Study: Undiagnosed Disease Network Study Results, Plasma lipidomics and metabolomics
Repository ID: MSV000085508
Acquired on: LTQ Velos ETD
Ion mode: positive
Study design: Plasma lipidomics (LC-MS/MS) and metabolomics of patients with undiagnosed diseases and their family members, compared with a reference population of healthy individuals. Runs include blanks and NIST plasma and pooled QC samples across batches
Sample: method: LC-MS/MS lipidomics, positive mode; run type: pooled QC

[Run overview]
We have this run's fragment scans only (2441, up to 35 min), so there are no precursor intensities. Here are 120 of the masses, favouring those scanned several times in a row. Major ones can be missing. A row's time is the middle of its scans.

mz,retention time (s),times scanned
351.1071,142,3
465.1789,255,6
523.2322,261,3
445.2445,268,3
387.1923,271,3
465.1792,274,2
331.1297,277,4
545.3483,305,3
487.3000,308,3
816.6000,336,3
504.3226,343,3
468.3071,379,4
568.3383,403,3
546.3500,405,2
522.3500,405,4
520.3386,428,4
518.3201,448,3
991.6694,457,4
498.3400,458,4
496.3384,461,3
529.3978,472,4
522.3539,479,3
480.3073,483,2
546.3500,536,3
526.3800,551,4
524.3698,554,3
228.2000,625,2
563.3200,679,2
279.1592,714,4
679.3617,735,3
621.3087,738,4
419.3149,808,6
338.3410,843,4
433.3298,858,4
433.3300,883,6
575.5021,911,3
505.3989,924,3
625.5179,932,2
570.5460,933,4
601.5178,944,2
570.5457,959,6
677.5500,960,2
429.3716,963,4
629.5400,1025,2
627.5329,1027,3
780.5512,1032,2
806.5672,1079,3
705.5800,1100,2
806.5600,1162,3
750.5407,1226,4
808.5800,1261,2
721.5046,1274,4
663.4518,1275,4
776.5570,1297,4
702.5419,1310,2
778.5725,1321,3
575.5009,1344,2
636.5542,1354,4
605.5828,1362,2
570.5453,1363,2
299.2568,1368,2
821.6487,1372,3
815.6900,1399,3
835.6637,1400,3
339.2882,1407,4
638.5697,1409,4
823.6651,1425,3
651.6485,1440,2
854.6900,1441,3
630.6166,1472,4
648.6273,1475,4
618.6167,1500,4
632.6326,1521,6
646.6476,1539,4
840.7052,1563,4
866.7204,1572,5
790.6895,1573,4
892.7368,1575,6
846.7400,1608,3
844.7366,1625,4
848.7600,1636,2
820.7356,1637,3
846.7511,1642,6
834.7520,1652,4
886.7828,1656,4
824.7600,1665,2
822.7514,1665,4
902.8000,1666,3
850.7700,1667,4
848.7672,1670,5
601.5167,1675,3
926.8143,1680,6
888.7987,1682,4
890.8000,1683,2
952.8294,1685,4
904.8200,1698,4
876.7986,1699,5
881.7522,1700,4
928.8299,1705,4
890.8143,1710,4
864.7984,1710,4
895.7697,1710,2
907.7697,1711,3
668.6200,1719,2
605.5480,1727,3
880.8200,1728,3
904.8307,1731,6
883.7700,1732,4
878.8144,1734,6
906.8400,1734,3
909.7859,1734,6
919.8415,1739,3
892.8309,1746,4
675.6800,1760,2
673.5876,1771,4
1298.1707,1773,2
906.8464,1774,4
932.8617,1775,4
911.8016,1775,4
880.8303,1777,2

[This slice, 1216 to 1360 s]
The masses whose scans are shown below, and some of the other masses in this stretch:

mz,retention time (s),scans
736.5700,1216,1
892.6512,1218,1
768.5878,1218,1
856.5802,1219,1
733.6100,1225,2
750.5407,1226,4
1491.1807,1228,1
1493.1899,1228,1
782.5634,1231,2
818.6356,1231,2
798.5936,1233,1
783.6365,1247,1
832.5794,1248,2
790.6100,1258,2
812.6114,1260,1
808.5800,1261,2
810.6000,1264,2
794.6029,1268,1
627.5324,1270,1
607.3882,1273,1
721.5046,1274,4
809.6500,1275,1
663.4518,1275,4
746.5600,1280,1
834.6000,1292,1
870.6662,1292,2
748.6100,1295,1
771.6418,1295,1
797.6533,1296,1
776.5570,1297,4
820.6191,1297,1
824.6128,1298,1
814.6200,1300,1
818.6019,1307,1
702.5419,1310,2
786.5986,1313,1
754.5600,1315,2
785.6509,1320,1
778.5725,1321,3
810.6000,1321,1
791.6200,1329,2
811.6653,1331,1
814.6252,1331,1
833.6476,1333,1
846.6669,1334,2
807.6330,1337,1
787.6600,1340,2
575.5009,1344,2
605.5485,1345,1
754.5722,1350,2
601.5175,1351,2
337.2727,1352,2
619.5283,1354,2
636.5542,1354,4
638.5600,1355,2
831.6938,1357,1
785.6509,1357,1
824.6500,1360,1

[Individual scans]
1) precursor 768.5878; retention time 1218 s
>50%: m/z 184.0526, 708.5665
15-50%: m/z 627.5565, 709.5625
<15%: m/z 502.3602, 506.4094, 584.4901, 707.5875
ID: Tentative composition C44H83NO7P+. This scan alone may not settle the call.
Peak formulas, by exact mass:
  708.5665 C42H79NO5P+

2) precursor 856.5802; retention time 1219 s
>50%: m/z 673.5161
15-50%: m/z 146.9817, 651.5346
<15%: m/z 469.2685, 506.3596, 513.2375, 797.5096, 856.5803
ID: Tentatively the lipid PC 40:6 (C48H84NO8P, [M+Na]+).
Peak formulas, by exact mass:
  856.5803 precursor
  797.5096 C45H75NaO8P+
  651.5346 C43H71O4+
  513.2375 C27H39NaO6P+
  146.9817 C2H5NaO4P+

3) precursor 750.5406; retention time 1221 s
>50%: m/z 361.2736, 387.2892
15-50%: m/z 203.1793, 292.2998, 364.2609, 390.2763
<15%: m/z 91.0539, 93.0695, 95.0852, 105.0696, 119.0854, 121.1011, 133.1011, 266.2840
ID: Composition C43H77NO7P+; not identified further.
Peak formulas, by exact mass:
  390.2763 C20H41NO4P+
  387.2892 C25H39O3+
  364.2609 C18H39NO4P+
  361.2736 C23H37O3+
  292.2998 C20H38N+
  266.2840 C18H36N+
  203.1793 C15H23+
  133.1011 C10H13+
  121.1011 C9H13+
  119.0854 C9H11+
  105.0696 C8H9+
  95.0852 C7H11+
  93.0695 C7H9+
  91.0539 C7H7+

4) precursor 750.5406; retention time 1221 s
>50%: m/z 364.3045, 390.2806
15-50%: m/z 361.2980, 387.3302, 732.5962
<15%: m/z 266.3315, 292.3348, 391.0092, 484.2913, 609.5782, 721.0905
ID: Tentative composition C43H77NO7P+. This scan alone may not settle the call.

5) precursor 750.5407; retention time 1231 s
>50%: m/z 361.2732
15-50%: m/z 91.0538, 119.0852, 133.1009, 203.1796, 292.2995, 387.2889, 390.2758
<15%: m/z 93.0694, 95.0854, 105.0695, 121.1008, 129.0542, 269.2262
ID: Composition C43H77NO7P+; not identified further.
Peak formulas, by exact mass:
  390.2758 C20H41NO4P+
  387.2889 C25H39O3+
  361.2732 C23H37O3+
  292.2995 C20H38N+
  269.2262 C20H29+
  203.1796 C15H23+
  133.1009 C10H13+
  129.0542 C6H9O3+
  121.1008 C9H13+
  119.0852 C9H11+
  105.0695 C8H9+
  95.0854 C7H11+
  93.0694 C7H9+
  91.0538 C7H7+

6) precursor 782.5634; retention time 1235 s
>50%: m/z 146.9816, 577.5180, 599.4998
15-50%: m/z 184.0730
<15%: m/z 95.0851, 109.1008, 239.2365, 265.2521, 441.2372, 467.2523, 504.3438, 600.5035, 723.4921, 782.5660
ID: [M+Na]+ of PC 34:1, C42H82NO8P.
Peak formulas, by exact mass:
  782.5660 precursor
  723.4921 C39H73NaO8P+
  599.4998 C37H68NaO4+
  467.2523 C23H41NaO6P+
  146.9816 C2H5NaO4P+

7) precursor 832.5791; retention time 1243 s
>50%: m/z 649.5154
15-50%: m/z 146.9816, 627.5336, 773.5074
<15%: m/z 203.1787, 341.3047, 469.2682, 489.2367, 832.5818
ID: Tentatively the lipid PC 38:4 (C46H84NO8P, [M+Na]+).
Peak formulas, by exact mass:
  832.5818 precursor
  773.5074 C43H75NaO8P+
  489.2367 C25H39NaO6P+
  341.3047 C21H41O3+
  146.9816 C2H5NaO4P+

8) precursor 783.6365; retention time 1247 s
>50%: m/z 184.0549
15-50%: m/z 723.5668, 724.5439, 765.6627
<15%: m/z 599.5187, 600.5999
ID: Tentative composition C45H88N2O6P+. This scan alone may not settle the call. Some main peaks are unassigned, so the spectrum may be mixed.

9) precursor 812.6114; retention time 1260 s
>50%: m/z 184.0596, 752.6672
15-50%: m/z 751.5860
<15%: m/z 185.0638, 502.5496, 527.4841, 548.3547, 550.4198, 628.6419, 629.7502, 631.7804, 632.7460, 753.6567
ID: Probably PC 38:3, C46H86NO8P, as [M+H]+. This scan alone may not settle the call.
Peak formulas, by exact mass:
  751.5860 C44H82NO6P+•
  184.0596 C8H10NO4+

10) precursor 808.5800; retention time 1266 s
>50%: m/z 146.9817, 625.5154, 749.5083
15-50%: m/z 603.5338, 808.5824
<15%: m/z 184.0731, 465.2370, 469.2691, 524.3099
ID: Tentative composition C44H84NNaO8P+.
Peak formulas, by exact mass:
  808.5824 precursor
  749.5083 C41H75NaO8P+
  146.9817 C2H5NaO4P+

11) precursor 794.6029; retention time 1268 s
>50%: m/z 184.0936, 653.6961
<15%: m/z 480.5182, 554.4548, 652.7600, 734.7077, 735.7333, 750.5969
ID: Tentative composition C46H85NO7P+. This scan alone may not settle the call.

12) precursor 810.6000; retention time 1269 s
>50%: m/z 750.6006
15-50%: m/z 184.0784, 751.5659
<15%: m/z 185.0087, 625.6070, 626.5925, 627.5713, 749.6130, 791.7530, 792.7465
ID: Tentative composition C46H85NO8P+.

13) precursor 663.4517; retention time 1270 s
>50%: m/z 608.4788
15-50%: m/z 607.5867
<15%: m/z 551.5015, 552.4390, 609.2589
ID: Composition C42H64O4P+; not identified further. This scan alone may not settle the call.

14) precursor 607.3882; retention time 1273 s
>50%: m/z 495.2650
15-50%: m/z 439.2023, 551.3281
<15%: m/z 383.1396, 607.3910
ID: Likely formula C38H55O4P ([M+H]+, ion C38H56O4P+). Class: Organic phosphoric acids and derivatives.
Peak formulas, by exact mass:
  607.3910 precursor
  551.3281 C34H48O4P+
  495.2650 C30H40O4P+
  439.2023 C26H32O4P+
Candidates for C38H55O4P [M+H]+, with the chance of each:
  CC(C)(C)c1ccc(OP(=O)(Oc2ccc(C(C)(C)C)cc2C(C)(C)C)Oc2ccc(C(C)(C)C)cc2C(C)(C)C)cc1 (in silico), p=16%
  (2-tert-butylphenyl) bis(2,4-ditert-butylphenyl) phosphate, CC(C)(C)c1ccc(OP(=O)(Oc2ccccc2C(C)(C)C)Oc2ccc(C(C)(C)C)cc2C(C)(C)C)c(C(C)(C)C)c1, p=4%
  none of these, p=80%

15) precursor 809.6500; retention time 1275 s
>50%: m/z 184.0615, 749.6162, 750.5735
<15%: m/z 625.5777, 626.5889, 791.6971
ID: Tentative composition C47H90N2O6P+. This scan alone may not settle the call.

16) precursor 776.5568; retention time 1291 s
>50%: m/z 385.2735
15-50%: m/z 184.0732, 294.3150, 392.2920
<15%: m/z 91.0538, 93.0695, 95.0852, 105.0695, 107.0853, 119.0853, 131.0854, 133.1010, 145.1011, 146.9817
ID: Composition C45H79NO7P+; not identified further. Class: Glycerophospholipids.
Peak formulas, by exact mass:
  392.2920 C20H43NO4P+
  385.2735 C25H37O3+
  294.3150 C20H40N+
  184.0732 C5H15NO4P+
  145.1011 C11H13+
  133.1010 C10H13+
  131.0854 C10H11+
  119.0853 C9H11+
  107.0853 C8H11+
  105.0695 C8H9+
  95.0852 C7H11+
  93.0695 C7H9+
  91.0538 C7H7+

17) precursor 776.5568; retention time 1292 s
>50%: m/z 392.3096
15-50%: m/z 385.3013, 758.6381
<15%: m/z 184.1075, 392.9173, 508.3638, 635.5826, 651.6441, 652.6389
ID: Composition C45H79NO7P+; not identified further. This scan alone may not settle the call.

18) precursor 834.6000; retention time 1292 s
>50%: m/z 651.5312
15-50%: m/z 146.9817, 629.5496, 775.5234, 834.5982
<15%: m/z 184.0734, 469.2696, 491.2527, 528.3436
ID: Tentative composition C46H86NNaO8P+. Class: Glycerophospholipids.
Peak formulas, by exact mass:
  834.5982 precursor
  775.5234 C43H77NaO8P+
  629.5496 C41H73O4+
  146.9817 C2H5NaO4P+

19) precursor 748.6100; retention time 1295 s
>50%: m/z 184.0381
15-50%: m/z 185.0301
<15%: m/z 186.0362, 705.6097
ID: Tentative composition C42H85NO7P+. What was isolated is the M+2 isotope of that ion.

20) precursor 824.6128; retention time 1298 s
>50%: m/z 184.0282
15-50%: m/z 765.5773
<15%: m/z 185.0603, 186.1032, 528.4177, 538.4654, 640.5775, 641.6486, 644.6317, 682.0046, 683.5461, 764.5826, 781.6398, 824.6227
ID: Tentative composition C47H87NO8P+. This scan alone may not settle the call.
Peak formulas, by exact mass:
  824.6227 precursor
  765.5773 C45H82O7P+
  185.0603 C12H9O2+
  184.0282 C8H9O3P+•

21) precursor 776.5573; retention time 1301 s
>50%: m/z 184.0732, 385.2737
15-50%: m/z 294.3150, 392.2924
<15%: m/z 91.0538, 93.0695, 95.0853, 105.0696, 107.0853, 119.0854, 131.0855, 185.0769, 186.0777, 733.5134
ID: Composition C45H79NO7P+; not identified further.
Peak formulas, by exact mass:
  733.5134 C43H74O7P+
  392.2924 C20H43NO4P+
  385.2737 C25H37O3+
  294.3150 C20H40N+
  184.0732 C5H15NO4P+
  131.0855 C10H11+
  119.0854 C9H11+
  107.0853 C8H11+
  105.0696 C8H9+
  95.0853 C7H11+
  93.0695 C7H9+
  91.0538 C7H7+

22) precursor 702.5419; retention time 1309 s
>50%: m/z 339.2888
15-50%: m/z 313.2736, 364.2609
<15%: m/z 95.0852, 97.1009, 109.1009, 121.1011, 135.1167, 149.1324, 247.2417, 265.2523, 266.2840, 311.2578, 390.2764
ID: Likely formula C39H76NO7P ([M+H]+, ion C39H77NO7P+). Class: Glycerophospholipids.
Peak formulas, by exact mass:
  364.2609 C18H39NO4P+
  339.2888 C21H39O3+
  313.2736 C19H37O3+
  311.2578 C19H35O3+
  266.2840 C18H36N+

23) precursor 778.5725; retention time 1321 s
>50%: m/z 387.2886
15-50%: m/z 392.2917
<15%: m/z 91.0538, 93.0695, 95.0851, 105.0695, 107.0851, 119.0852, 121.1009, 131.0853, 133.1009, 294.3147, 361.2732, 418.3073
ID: Composition C45H81NO7P+; not identified further.
Peak formulas, by exact mass:
  418.3073 C22H45NO4P+
  392.2917 C20H43NO4P+
  387.2886 C25H39O3+
  361.2732 C23H37O3+
  294.3147 C20H40N+
  133.1009 C10H13+
  131.0853 C10H11+
  121.1009 C9H13+
  119.0852 C9H11+
  107.0851 C8H11+
  105.0695 C8H9+
  95.0851 C7H11+
  93.0695 C7H9+
  91.0538 C7H7+

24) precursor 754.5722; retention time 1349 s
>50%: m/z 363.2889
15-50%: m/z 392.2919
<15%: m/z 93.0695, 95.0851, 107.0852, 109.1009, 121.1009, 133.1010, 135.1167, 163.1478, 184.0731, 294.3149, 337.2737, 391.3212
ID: Composition C43H81NO7P+; not identified further.
Peak formulas, by exact mass:
  392.2919 C20H43NO4P+
  363.2889 C23H39O3+
  294.3149 C20H40N+
  95.0851 C7H11+

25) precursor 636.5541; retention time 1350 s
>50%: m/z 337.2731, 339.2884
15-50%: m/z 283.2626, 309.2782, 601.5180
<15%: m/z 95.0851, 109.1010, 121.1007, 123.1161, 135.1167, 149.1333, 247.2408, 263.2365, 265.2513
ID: Level 3: DG 18:1_18:2 | C39H70O5 | [M+NH4]+.
Peak formulas, by exact mass:
  601.5180 C39H69O4+
  339.2884 C21H39O3+
  337.2731 C21H37O3+
  309.2782 C20H37O2+
  283.2626 C18H35O2+
  265.2513 C18H33O+
  263.2365 C18H31O+
  247.2408 C18H31+
  135.1167 C10H15+
  123.1161 C9H15+
  121.1007 C9H13+
  109.1010 C8H13+
  95.0851 C7H11+

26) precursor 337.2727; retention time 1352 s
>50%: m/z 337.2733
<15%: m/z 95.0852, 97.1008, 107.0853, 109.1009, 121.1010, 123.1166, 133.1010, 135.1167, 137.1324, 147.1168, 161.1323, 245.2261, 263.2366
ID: Composition C21H37O3+; not identified further.
Peak formulas, by exact mass:
  337.2733 precursor
  263.2366 C18H31O+
  245.2261 C18H29+
  161.1323 C12H17+
  147.1168 C11H15+
  137.1324 C10H17+
  135.1167 C10H15+
  133.1010 C10H13+
  123.1166 C9H15+
  121.1010 C9H13+
  109.1009 C8H13+
  107.0853 C8H11+
  97.1008 C7H13+
  95.0852 C7H11+

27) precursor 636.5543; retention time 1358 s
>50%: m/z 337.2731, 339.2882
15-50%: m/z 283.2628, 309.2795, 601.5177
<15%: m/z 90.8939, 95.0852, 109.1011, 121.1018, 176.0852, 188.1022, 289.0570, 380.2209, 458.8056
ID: The fragments point to diacylglycerol: DG 18:1_18:2, C39H70O5, [M+NH4]+.
Peak formulas, by exact mass:
  601.5177 C39H69O4+
  339.2882 C21H39O3+
  337.2731 C21H37O3+
  309.2795 C20H37O2+
  283.2628 C18H35O2+
  121.1018 C9H13+
  109.1011 C8H13+
  95.0852 C7H11+

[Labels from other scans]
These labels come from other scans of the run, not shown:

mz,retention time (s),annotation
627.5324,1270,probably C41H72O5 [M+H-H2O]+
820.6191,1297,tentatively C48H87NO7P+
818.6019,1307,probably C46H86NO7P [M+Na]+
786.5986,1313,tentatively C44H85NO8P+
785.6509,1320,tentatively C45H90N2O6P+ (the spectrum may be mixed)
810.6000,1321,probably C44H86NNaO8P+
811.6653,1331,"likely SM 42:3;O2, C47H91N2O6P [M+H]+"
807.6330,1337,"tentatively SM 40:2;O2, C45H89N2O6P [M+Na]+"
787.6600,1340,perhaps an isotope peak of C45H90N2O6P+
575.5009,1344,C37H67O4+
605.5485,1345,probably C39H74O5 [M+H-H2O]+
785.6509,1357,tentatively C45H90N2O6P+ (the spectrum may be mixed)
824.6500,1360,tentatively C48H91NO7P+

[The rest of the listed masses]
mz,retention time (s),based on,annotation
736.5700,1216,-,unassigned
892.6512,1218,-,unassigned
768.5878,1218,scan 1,tentatively C44H83NO7P+
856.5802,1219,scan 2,"tentatively PC 40:6, C48H84NO8P [M+Na]+"
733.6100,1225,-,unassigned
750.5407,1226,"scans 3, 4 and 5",C43H77NO7P+
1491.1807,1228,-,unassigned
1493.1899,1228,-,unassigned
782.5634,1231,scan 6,"PC 34:1, C42H82NO8P [M+Na]+"
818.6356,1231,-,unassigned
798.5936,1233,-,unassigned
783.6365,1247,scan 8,tentatively C45H88N2O6P+ (the spectrum may be mixed)
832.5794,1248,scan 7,"tentatively PC 38:4, C46H84NO8P [M+Na]+"
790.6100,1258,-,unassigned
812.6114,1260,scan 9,"likely PC 38:3, C46H86NO8P [M+H]+"
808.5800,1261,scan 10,tentatively C44H84NNaO8P+
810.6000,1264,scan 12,tentatively C46H85NO8P+
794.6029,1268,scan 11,tentatively C46H85NO7P+
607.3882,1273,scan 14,probably C38H55O4P [M+H]+
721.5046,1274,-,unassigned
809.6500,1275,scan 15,tentatively C47H90N2O6P+
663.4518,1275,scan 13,probably C42H64O4P+
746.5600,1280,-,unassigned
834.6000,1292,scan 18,tentatively C46H86NNaO8P+
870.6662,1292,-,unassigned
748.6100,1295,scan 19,perhaps an isotope peak of C42H85NO7P+
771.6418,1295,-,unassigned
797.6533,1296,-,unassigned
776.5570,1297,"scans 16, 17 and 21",C45H79NO7P+
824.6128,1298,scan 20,tentatively C47H87NO8P+
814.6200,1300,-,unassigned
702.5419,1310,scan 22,probably C39H76NO7P [M+H]+
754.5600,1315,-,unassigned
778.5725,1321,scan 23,C45H81NO7P+
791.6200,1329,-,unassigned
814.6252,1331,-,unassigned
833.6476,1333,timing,probably [M+Na]+ of the molecule that gives 811.6653 (likely SM 42:3;O2)
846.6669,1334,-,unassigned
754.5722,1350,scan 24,C43H81NO7P+
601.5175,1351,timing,probably [M+H-H2O]+ of the molecule that gives 636.5542 (DG 18:1_18:2)
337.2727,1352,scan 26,C21H37O3+
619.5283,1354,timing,probably [M+H]+ of the molecule that gives 636.5542 (DG 18:1_18:2)
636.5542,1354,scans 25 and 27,"DG 18:1_18:2, C39H70O5 [M+NH4]+"
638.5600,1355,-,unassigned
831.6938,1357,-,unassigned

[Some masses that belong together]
- At 1331 s, 2 masses probably come from one molecule, likely SM 42:3;O2 (C47H91N2O6P): 811.6653 [M+H]+ and 833.6476 [M+Na]+.
- At 1354 s, 3 masses probably come from one molecule, DG 18:1_18:2 (C39H70O5): 636.5542 [M+NH4]+, 619.5283 [M+H]+ and 601.5175 [M+H-H2O]+.